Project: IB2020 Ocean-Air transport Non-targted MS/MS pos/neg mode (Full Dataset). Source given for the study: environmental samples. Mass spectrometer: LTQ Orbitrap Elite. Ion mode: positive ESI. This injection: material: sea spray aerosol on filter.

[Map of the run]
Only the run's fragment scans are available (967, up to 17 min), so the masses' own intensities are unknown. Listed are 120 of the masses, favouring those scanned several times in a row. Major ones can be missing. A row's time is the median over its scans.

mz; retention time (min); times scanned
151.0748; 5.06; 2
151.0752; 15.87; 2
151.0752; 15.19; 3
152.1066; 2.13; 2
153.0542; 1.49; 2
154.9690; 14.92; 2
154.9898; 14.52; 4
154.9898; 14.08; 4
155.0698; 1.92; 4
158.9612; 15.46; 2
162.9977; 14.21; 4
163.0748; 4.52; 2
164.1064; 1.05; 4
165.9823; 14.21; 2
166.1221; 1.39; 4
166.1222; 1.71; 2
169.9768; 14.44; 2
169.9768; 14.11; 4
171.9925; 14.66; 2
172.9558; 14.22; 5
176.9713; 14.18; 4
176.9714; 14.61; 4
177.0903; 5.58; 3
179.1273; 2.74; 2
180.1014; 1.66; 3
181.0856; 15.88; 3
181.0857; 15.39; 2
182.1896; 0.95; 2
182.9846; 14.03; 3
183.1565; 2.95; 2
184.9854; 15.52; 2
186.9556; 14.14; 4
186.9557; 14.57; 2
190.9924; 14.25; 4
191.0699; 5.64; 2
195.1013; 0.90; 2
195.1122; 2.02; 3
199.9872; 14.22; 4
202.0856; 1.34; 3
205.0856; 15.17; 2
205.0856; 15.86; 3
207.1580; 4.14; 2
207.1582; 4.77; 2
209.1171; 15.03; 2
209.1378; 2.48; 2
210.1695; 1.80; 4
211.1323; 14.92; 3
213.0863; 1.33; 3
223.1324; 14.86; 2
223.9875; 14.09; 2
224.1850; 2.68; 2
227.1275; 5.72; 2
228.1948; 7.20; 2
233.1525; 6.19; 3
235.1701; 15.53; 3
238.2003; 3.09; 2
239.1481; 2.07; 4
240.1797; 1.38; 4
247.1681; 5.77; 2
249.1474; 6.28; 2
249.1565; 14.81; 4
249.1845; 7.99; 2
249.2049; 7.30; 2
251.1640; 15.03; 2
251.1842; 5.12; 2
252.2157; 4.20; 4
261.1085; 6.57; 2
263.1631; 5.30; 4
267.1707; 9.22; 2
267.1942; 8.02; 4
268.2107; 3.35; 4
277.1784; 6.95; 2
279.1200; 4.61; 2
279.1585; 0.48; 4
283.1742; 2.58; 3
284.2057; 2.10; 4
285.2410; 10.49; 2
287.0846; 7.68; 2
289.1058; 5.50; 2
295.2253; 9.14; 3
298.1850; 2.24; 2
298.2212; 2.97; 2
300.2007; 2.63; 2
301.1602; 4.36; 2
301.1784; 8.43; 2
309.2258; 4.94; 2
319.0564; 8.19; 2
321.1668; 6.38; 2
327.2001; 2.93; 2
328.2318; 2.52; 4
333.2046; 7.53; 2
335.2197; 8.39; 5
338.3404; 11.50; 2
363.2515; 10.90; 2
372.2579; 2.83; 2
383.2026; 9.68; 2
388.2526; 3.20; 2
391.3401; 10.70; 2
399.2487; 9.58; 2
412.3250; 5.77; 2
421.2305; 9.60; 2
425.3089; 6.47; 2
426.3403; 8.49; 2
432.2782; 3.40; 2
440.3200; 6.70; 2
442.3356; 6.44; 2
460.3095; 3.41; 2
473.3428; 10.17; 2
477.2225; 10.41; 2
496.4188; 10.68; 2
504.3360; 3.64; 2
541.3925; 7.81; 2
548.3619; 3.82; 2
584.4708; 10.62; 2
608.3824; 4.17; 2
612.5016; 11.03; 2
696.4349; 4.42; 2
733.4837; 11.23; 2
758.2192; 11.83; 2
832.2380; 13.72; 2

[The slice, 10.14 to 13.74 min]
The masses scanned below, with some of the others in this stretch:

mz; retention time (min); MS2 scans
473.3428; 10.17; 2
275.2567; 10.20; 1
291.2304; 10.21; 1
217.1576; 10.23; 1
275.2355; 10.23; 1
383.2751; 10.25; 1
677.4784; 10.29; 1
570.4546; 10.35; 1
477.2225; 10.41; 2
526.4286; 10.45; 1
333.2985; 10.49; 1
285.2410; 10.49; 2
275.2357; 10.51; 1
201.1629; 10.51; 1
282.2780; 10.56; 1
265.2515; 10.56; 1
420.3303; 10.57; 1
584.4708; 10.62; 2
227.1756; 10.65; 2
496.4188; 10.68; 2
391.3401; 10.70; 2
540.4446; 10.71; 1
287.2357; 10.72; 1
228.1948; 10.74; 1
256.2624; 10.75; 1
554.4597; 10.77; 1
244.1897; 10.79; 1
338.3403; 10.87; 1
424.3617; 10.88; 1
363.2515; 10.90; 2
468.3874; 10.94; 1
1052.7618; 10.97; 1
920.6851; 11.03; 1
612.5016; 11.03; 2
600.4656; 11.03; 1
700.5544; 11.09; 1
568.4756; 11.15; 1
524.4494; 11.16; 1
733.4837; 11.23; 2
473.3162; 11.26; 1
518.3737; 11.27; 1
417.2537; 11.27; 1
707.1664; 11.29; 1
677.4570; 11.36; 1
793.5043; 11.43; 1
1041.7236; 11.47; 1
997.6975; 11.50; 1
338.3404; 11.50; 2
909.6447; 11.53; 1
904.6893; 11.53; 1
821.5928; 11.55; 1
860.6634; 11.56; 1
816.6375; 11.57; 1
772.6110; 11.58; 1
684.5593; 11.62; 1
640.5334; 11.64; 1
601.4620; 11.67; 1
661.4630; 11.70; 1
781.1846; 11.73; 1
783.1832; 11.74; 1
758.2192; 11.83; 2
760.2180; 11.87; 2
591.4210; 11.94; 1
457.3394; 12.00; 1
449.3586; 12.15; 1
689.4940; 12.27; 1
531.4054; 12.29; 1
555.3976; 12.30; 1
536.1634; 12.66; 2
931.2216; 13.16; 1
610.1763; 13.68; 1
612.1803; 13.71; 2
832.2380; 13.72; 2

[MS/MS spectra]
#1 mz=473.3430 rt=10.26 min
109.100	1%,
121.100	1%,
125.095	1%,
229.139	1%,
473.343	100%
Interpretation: Ion C24H50NaO7+, likely [M+Na]+ of C24H50O7; structure open. Confidence 0.89. Class: Organooxygen compounds. Another ion of the same compound would help confirm this.
Annotated peaks:
m/z 109.100 C8H13+
m/z 121.100 C9H13+
m/z 125.095 C8H13O+
m/z 473.343 C24H50NaO7+ (precursor)

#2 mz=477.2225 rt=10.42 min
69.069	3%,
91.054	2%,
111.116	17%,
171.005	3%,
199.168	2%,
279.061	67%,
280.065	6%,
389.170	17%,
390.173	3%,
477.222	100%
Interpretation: [M+Na]+ of C27H34O6; a weak lead is CC(C)C(=O)OCC(C)(C)C(OC(=O)c1ccccc1C(=O)OCc1ccccc1)C(C)C or something close to it. Confidence 0.56. Class: Benzene and substituted derivatives.
Annotated peaks:
m/z 111.116 C8H15+
m/z 279.061 C15H12NaO4+
m/z 389.170 C23H26NaO4+ loss of C4H8O2
m/z 477.222 C27H34NaO6+ (precursor)

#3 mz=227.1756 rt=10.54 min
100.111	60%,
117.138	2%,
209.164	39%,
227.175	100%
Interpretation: Losses from the precursor: H2O to 209.164. Low-mass fragments fit 100.111 C6H14N+.

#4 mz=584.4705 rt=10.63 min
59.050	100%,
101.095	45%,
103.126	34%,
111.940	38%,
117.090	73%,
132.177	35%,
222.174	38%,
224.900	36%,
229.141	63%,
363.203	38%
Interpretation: Composition C30H66NO9+; not identified further. A better scan would help confirm this.

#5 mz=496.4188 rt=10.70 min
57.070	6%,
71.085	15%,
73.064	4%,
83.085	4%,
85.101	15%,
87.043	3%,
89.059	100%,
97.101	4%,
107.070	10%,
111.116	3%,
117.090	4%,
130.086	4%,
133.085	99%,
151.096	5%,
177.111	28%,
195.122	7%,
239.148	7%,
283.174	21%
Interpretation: Ion C26H58NO7+, likely [M+NH4]+ of C26H54O7; structure open. Confidence 0.89.
Annotated peaks:
m/z 57.070 C4H9+
m/z 71.085 C5H11+
m/z 85.101 C6H13+
m/z 97.101 C7H13+
m/z 107.070 C4H11O3+
m/z 151.096 C6H15O4+
m/z 195.122 C8H19O5+
m/z 239.148 C10H23O6+
m/z 283.174 C12H27O7+

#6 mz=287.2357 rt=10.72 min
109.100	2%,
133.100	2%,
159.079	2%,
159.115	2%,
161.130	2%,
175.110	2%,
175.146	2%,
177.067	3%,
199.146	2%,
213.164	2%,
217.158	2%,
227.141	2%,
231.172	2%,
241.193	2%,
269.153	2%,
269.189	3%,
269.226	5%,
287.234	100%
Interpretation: Composition C20H31O+; not identified further. Confidence 0.99.
Annotated peaks:
m/z 109.100 C8H13+
m/z 133.100 C10H13+
m/z 159.115 C12H15+
m/z 175.110 C12H15O+
m/z 175.146 C13H19+
m/z 217.158 C15H21O+ loss of C5H10
m/z 241.193 C18H25+ loss of C2H6O
m/z 269.226 C20H29+ loss of H2O
m/z 287.234 C20H31O+ (precursor)

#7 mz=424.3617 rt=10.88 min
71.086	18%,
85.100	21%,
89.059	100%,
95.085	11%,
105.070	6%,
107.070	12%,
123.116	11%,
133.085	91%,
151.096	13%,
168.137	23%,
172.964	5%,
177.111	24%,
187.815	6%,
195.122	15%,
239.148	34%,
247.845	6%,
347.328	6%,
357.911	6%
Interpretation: Composition C22H50NO6+; not identified further. Confidence 0.98. Class: Organooxygen compounds.
Annotated peaks:
m/z 71.086 C5H11+
m/z 85.100 C6H13+
m/z 95.085 C7H11+
m/z 105.070 C8H9+
m/z 107.070 C4H11O3+
m/z 123.116 C9H15+
m/z 151.096 C6H15O4+
m/z 168.137 C10H18NO+
m/z 195.122 C8H19O5+
m/z 239.148 C10H23O6+

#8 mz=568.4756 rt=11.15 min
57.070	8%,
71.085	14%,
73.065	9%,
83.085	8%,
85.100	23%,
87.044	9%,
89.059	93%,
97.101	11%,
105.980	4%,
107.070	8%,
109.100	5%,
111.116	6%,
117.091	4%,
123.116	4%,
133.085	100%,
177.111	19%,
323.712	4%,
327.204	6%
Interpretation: [M+NH4]+ of C30H62O8; a weak lead is CCCCCCCCCCCCCCCCOCCOCCOCCOCCOCCOCCOCCO or something close to it. Confidence 0.64. Class: Organooxygen compounds.
Annotated peaks:
m/z 57.070 C4H9+
m/z 71.085 C5H11+
m/z 73.065 C4H9O+
m/z 83.085 C6H11+
m/z 85.100 C6H13+
m/z 87.044 C4H7O2+
m/z 97.101 C7H13+
m/z 107.070 C4H11O3+
m/z 109.100 C8H13+
m/z 111.116 C8H15+
m/z 117.091 C6H13O2+
m/z 123.116 C9H15+

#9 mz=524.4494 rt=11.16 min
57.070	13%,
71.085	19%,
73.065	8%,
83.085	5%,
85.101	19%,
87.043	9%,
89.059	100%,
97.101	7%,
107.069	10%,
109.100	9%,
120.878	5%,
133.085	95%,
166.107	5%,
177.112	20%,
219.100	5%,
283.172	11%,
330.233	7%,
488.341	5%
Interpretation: [M+NH4]+ of C28H58O7; a weak lead is CCCCCCCCCCCCCCCCOCCOCCOCCOCCOCCOCCO or something close to it. Confidence 0.64. Class: Organooxygen compounds.
Annotated peaks:
m/z 57.070 C4H9+
m/z 71.085 C5H11+
m/z 73.065 C4H9O+
m/z 83.085 C6H11+
m/z 85.101 C6H13+
m/z 87.043 C4H7O2+
m/z 97.101 C7H13+
m/z 107.069 C4H11O3+
m/z 109.100 C8H13+
m/z 166.107 C6H16NO4+

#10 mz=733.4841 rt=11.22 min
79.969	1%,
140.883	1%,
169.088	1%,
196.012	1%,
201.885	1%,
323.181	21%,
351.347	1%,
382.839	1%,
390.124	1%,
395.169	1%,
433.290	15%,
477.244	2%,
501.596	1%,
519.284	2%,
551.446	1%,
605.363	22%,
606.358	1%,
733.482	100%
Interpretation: Ion C40H70NaO10+, likely [M+Na]+ of C40H70O10; structure open. Confidence 0.89.
Annotated peaks:
m/z 323.181 C16H28NaO5+
m/z 395.169 C20H27O8+
m/z 433.290 C24H42NaO5+
m/z 477.244 C24H38NaO8+
m/z 605.363 C32H54NaO9+
m/z 733.482 C40H70NaO10+ (precursor)

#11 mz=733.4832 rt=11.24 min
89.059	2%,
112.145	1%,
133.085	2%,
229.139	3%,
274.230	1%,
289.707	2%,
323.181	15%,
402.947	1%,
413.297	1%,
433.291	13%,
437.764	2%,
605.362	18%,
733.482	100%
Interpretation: Ion C40H70NaO10+, likely [M+Na]+ of C40H70O10; structure open. Confidence 0.88.
Annotated peaks:
m/z 323.181 C16H28NaO5+
m/z 433.291 C24H42NaO5+
m/z 605.362 C32H54NaO9+
m/z 733.482 C40H70NaO10+ (precursor)

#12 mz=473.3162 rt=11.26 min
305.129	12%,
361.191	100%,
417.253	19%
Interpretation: Tentative composition C29H46O3P+. Confidence 0.72. Class: Benzene and substituted derivatives.
Annotated peaks:
m/z 305.129 C17H22O3P+
m/z 361.191 C21H30O3P+
m/z 417.253 C25H38O3P+ loss of C4H8

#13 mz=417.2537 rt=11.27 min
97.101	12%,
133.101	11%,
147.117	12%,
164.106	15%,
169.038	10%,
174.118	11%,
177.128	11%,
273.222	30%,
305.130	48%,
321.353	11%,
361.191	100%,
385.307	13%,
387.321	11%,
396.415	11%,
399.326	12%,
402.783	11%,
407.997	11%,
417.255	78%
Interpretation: Composition C25H38O3P+; not identified further. A better scan would help confirm this.

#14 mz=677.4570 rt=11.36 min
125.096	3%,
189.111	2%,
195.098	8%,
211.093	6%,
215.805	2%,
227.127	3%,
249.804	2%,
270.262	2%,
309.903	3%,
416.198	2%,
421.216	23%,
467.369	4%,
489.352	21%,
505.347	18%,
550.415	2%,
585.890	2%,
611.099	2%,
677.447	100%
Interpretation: Composition C37H66NaO9+; not identified further. Confidence 1.00. Class: Glycerolipids.
Annotated peaks:
m/z 125.096 C8H13O+
m/z 189.111 C9H17O4+
m/z 195.098 C9H16NaO3+
m/z 211.093 C9H16NaO4+
m/z 227.127 C12H19O4+
m/z 467.369 C26H52NaO5+
m/z 489.352 C28H50NaO5+
m/z 505.347 C28H50NaO6+

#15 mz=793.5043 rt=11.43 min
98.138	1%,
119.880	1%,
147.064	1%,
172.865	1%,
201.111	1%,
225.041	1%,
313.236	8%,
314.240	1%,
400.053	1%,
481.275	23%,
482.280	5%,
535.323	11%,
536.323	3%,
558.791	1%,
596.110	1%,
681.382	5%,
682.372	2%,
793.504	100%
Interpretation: Tentative composition C42H74NaO12+. Confidence 0.58.
Chance of each structure for C42H74O12 [M+Na]+:
CCCCC(CC)COC(=O)CCCCC(=O)OCC(C)COC(=O)CCCCC(=O)OCC(C)COC(=O)CCCCC(=O)OCC(CC)CCCC (in silico): 11%
something else: 89%
Annotated peaks:
m/z 201.111 C10H17O4+
m/z 313.236 C18H33O4+
m/z 481.275 C24H42NaO8+
m/z 793.504 C42H74NaO12+ (precursor)

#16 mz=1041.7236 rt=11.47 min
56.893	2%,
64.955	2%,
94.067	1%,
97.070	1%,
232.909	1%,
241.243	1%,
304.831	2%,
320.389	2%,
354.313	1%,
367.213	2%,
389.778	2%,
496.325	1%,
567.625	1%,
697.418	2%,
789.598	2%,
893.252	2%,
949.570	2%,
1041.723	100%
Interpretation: Tentative composition C52H106NaO18+. Another ion of the same compound would help confirm this.

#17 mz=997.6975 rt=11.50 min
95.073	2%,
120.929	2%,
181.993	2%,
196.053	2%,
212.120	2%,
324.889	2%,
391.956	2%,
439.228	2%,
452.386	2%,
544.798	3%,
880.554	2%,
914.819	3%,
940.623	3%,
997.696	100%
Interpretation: Composition C50H102NaO17+; not identified further. Another ion of the same compound would help confirm this.

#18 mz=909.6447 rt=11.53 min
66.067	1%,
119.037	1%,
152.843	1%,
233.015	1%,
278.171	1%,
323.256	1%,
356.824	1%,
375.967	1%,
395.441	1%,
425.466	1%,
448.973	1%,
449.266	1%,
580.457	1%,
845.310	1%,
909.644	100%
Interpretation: Tentative composition C46H94NaO15+. Another ion of the same compound would help confirm this.

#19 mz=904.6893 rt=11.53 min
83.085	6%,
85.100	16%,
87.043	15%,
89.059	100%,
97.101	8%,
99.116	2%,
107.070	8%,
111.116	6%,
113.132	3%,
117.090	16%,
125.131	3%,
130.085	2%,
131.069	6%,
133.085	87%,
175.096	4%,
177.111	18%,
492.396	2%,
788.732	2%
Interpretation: Ion C46H98NO15+, likely [M+NH4]+ of C46H94O15; structure open. Confidence 0.87. Class: Organooxygen compounds.
Chance of each structure for C46H94O15 [M+NH4]+:
CCCCCCCCCCCCCCCCCCOCCOCCOCCOCCOCCOCCOCCOCCOCCOCCOCCOCCOCCOCCO: 48%
something else: 52%
Annotated peaks:
m/z 83.085 C6H11+
m/z 85.100 C6H13+
m/z 87.043 C4H7O2+
m/z 89.059 C4H9O2+
m/z 97.101 C7H13+
m/z 107.070 C4H11O3+
m/z 111.116 C8H15+
m/z 117.090 C6H13O2+
m/z 131.069 C6H11O3+
m/z 133.085 C6H13O3+
m/z 175.096 C8H15O4+
m/z 177.111 C8H17O4+

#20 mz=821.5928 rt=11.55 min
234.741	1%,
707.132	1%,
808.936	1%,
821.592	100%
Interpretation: Composition C42H86NaO13+; not identified further. Another ion of the same compound would help confirm this.

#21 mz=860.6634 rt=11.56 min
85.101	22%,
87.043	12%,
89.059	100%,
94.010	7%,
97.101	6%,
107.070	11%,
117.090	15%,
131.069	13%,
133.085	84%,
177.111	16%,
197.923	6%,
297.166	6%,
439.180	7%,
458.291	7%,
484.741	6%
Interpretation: [M+NH4]+ of C44H90O14; a weak lead is CCCCCCCCCCCCCCCCCCOCCOCCOCCOCCOCCOCCOCCOCCOCCOCCOCCOCCOCCO or something close to it. Confidence 0.59. Class: Organooxygen compounds.
Annotated peaks:
m/z 85.101 C6H13+
m/z 87.043 C4H7O2+
m/z 89.059 C4H9O2+
m/z 97.101 C7H13+
m/z 107.070 C4H11O3+
m/z 117.090 C6H13O2+
m/z 131.069 C6H11O3+
m/z 133.085 C6H13O3+
m/z 177.111 C8H17O4+

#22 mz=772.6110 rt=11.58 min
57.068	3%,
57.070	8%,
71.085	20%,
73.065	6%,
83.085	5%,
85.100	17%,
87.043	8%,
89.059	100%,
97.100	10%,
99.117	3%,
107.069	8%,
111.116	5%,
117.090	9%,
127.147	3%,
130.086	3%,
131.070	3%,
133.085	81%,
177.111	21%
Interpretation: [M+NH4]+ of C40H82O12; a weak lead is CCCCCCCCCCCCCCCCCCOCCOCCOCCOCCOCCOCCOCCOCCOCCOCCOCCO or something close to it. Confidence 0.56. Class: Organooxygen compounds.
Annotated peaks:
m/z 57.070 C4H9+
m/z 71.085 C5H11+
m/z 73.065 C4H9O+
m/z 83.085 C6H11+
m/z 85.100 C6H13+
m/z 87.043 C4H7O2+
m/z 89.059 C4H9O2+
m/z 97.100 C7H13+
m/z 107.069 C4H11O3+
m/z 111.116 C8H15+
m/z 117.090 C6H13O2+
m/z 133.085 C6H13O3+
m/z 177.111 C8H17O4+

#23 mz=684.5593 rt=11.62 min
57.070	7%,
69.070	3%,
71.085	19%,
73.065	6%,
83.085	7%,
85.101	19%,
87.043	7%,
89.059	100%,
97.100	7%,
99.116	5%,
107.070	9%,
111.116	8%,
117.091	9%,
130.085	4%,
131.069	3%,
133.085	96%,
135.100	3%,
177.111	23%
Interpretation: [M+NH4]+ of C36H74O10; a weak lead is CCCCCCCCCCCCCCCCCCOCCOCCOCCOCCOCCOCCOCCOCCOCCO or something close to it. Confidence 0.54. Class: Organooxygen compounds.
Annotated peaks:
m/z 57.070 C4H9+
m/z 71.085 C5H11+
m/z 73.065 C4H9O+
m/z 83.085 C6H11+
m/z 85.101 C6H13+
m/z 87.043 C4H7O2+
m/z 97.100 C7H13+
m/z 99.116 C7H15+
m/z 107.070 C4H11O3+
m/z 111.116 C8H15+
m/z 117.091 C6H13O2+

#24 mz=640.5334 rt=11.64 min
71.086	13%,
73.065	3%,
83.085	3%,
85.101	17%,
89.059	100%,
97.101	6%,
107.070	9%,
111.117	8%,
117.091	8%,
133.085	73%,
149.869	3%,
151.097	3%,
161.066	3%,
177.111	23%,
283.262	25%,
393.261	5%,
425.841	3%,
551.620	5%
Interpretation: [M+NH4]+ of C34H70O9; a weak lead is CCCCCCCCCCCCCCCCCCOCCOCCOCCOCCOCCOCCOCCOCCO or something close to it. Confidence 0.52. Class: Organooxygen compounds.
Chance of each structure for C34H70O9 [M+NH4]+:
CCCCCCCCCCCCCCCCCCOCCOCCOCCOCCOCCOCCOCCOCCO: 37%
something else: 63%
Annotated peaks:
m/z 71.086 C5H11+
m/z 85.101 C6H13+
m/z 97.101 C7H13+
m/z 107.070 C4H11O3+
m/z 111.117 C8H15+
m/z 117.091 C6H13O2+
m/z 283.262 C18H35O2+

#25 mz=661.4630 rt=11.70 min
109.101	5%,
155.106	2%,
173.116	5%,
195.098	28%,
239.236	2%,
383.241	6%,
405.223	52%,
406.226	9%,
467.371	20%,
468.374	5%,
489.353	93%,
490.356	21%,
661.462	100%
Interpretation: Elutes with scan 24, and the two masses fit one molecule, C34H70O9, as [M+NH4]+ there and [M+K]+ here. Going by this scan only: Tentative composition C37H66NaO8+.
Annotated peaks:
m/z 109.101 C8H13+
m/z 173.116 C9H17O3+
m/z 195.098 C9H16NaO3+
m/z 383.241 C21H35O6+
m/z 405.223 C21H34NaO6+
m/z 467.371 C28H51O5+
m/z 489.353 C28H50NaO5+
m/z 661.462 C37H66NaO8+ (precursor)

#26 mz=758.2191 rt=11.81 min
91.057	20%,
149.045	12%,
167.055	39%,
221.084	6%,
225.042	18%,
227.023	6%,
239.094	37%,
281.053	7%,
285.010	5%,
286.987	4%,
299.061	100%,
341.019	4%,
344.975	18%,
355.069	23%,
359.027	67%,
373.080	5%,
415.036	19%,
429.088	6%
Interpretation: Likely siloxane background ion. Confidence 0.95.

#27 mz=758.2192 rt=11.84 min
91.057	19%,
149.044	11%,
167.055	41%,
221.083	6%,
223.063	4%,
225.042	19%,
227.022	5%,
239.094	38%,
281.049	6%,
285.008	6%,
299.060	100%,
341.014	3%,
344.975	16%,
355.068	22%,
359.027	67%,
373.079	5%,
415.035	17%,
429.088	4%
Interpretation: Likely siloxane background ion. Confidence 0.95.

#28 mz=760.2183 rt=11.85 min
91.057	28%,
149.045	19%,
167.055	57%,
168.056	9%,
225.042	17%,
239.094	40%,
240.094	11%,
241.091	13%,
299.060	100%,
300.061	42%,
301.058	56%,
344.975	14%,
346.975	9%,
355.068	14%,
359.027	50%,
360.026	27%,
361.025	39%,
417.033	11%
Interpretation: Likely siloxane background ion. Confidence 0.95.

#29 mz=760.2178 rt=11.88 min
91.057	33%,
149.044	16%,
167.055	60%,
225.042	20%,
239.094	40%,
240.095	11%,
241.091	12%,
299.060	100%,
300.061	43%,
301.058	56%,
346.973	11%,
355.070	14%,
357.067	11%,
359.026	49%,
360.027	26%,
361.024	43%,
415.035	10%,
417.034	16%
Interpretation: Likely siloxane background ion. Confidence 0.95.

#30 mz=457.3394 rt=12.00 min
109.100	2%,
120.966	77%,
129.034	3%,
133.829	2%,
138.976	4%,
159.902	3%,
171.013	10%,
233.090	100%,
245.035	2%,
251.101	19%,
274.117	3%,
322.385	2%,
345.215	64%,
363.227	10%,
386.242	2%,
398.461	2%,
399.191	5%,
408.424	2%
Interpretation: [M+Na]+ of C24H51O4P, probably Tris(2-ethylhexyl)phosphate, CCCCC(CC)COP(=O)(OCC(CC)CCCC)OCC(CC)CCCC. Confidence 0.85. Class: Organic phosphoric acids and derivatives.
Chance of each structure for C24H51O4P [M+Na]+:
Tris(2-ethylhexyl)phosphate, CCCCC(CC)COP(=O)(OCC(CC)CCCC)OCC(CC)CCCC: 85%
trioctyl phosphate, CCCCCCCCOP(=O)(OCCCCCCCC)OCCCCCCCC: 5%
something else: 10%
Annotated peaks:
m/z 233.090 C8H19NaO4P+
m/z 345.215 C16H35NaO4P+

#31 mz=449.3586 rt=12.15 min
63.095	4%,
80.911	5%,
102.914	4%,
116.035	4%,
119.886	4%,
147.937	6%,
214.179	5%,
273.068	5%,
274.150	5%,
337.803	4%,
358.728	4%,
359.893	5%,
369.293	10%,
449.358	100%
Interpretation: Composition C26H50NaO4+; not identified further. Another ion of the same compound would help confirm this.

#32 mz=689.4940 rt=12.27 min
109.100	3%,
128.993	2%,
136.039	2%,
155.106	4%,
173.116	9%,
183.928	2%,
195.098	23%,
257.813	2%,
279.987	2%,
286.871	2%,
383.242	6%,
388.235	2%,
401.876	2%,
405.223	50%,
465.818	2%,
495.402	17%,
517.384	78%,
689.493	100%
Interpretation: Tentative composition C39H70NaO8+.
Annotated peaks:
m/z 109.100 C8H13+
m/z 155.106 C9H15O2+
m/z 173.116 C9H17O3+
m/z 195.098 C9H16NaO3+
m/z 405.223 C21H34NaO6+
m/z 495.402 C30H55O5+
m/z 517.384 C30H54NaO5+
m/z 689.493 C39H70NaO8+ (precursor)

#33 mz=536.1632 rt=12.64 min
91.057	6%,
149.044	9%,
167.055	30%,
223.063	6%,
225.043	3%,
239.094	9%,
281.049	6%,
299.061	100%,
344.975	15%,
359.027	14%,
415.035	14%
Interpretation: Likely siloxane background ion. Confidence 0.95.

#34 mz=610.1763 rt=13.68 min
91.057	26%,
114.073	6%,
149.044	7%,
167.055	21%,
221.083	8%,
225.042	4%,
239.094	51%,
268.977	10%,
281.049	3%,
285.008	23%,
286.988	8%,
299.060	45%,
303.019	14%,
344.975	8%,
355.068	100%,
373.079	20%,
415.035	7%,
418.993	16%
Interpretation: Likely siloxane background ion. Confidence 0.95.

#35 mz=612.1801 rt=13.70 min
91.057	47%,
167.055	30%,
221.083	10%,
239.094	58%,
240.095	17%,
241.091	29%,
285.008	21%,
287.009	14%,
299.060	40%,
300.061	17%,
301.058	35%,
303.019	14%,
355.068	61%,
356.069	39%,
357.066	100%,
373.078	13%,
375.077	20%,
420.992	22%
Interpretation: Unknown.

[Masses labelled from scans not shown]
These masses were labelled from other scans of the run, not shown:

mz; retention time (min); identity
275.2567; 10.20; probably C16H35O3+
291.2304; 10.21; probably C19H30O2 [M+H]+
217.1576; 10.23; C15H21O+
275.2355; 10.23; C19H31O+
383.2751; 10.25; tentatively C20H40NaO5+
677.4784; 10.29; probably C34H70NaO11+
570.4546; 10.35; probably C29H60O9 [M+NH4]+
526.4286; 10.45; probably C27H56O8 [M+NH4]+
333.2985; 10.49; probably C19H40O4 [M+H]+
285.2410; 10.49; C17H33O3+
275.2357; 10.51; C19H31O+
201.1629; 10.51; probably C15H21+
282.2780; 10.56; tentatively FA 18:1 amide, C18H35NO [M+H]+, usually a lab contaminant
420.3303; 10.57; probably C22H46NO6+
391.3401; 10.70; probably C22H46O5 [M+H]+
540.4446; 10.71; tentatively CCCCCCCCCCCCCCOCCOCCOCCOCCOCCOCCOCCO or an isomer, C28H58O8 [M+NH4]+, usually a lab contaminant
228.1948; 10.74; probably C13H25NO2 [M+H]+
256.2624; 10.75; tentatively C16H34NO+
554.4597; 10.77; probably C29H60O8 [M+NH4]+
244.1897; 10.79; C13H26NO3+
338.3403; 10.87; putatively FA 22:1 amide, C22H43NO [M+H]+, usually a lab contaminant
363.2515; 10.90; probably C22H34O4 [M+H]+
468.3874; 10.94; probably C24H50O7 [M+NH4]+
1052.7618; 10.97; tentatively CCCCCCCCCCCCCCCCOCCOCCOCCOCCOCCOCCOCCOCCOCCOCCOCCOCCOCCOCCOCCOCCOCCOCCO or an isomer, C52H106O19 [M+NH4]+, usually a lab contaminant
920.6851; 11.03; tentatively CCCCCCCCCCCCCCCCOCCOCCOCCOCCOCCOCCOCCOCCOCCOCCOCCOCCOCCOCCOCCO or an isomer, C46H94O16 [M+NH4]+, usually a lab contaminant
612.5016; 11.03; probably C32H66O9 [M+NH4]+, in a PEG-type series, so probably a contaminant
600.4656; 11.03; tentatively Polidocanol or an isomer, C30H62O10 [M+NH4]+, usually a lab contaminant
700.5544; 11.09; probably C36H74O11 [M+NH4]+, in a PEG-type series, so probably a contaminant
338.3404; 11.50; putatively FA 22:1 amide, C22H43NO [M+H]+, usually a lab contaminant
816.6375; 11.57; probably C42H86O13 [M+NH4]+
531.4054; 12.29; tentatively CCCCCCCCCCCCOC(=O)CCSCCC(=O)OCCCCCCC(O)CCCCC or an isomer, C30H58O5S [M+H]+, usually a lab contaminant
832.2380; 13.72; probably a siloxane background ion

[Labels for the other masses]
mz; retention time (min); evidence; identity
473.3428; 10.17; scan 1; probably C24H50O7 [M+Na]+
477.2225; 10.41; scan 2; tentatively CC(C)C(=O)OCC(C)(C)C(OC(=O)c1ccccc1C(=O)OCc1ccccc1)C(C)C or an isomer, C27H34O6 [M+Na]+, usually a lab contaminant
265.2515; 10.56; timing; probably [M+H-NH3]+ of the molecule that gives 282.2780 (tentatively FA 18:1 amide), usually a lab contaminant
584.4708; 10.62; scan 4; probably C30H66NO9+
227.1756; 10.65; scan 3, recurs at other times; unassigned (perhaps background, or a peak's tail)
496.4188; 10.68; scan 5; probably C26H54O7 [M+NH4]+
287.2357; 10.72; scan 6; C20H31O+
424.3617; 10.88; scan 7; C22H50NO6+
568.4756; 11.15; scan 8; tentatively CCCCCCCCCCCCCCCCOCCOCCOCCOCCOCCOCCOCCO or an isomer, C30H62O8 [M+NH4]+, usually a lab contaminant
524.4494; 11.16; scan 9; tentatively CCCCCCCCCCCCCCCCOCCOCCOCCOCCOCCOCCO or an isomer, C28H58O7 [M+NH4]+, usually a lab contaminant
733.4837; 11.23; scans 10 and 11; probably C40H70O10 [M+Na]+
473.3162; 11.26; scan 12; tentatively C29H46O3P+
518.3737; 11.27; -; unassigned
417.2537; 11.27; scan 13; probably C25H38O3P+
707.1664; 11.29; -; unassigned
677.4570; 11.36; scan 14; C37H66NaO9+
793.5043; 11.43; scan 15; tentatively C42H74NaO12+
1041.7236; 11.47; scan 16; tentatively C52H106NaO18+
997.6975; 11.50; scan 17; probably C50H102NaO17+
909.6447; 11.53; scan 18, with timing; probably [M+Na]+ of the molecule that gives 904.6893 (C46H94O15)
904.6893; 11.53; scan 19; probably C46H94O15 [M+NH4]+
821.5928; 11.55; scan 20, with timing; probably [M+Na]+ of the molecule that gives 816.6375 (C42H86O13)
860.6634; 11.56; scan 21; tentatively CCCCCCCCCCCCCCCCCCOCCOCCOCCOCCOCCOCCOCCOCCOCCOCCOCCOCCOCCO or an isomer, C44H90O14 [M+NH4]+, usually a lab contaminant
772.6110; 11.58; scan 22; tentatively CCCCCCCCCCCCCCCCCCOCCOCCOCCOCCOCCOCCOCCOCCOCCOCCOCCO or an isomer, C40H82O12 [M+NH4]+, usually a lab contaminant
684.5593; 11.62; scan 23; tentatively CCCCCCCCCCCCCCCCCCOCCOCCOCCOCCOCCOCCOCCOCCOCCO or an isomer, C36H74O10 [M+NH4]+, usually a lab contaminant
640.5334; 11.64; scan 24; tentatively CCCCCCCCCCCCCCCCCCOCCOCCOCCOCCOCCOCCOCCOCCO or an isomer, C34H70O9 [M+NH4]+, usually a lab contaminant
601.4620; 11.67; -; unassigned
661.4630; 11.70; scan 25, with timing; tentatively C37H66NaO8+, though it may just be [M+K]+ of the molecule that gives 640.5334 (tentatively CCCCCCCCCCCCCCCCCCOCCOCCOCCOCCOCCOCCOCCOCCO or an isomer), usually a lab contaminant
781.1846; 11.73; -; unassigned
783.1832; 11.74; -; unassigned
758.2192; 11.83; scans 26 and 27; probably a siloxane background ion
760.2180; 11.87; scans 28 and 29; probably a siloxane background ion
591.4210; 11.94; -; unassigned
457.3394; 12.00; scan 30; likely Tris(2-ethylhexyl)phosphate, C24H51O4P [M+Na]+, usually a lab contaminant
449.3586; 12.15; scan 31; probably C26H50NaO4+
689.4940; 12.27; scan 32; tentatively C39H70NaO8+
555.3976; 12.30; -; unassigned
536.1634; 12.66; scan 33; probably a siloxane background ion
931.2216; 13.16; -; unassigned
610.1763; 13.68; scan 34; probably a siloxane background ion
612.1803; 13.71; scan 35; unassigned

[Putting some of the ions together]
- At 10.56 min, 2 masses probably come from one molecule, tentatively FA 18:1 amide (C18H35NO), usually a lab contaminant: 282.2780 [M+H]+ and 265.2515 [M+H-NH3]+.
- At 11.53 min, 2 masses probably come from one molecule, C46H94O15: 904.6893 [M+NH4]+ and 909.6447 [M+Na]+.
- At 11.57 min, 2 masses probably come from one molecule, C42H86O13: 816.6375 [M+NH4]+ and 821.5928 [M+Na]+.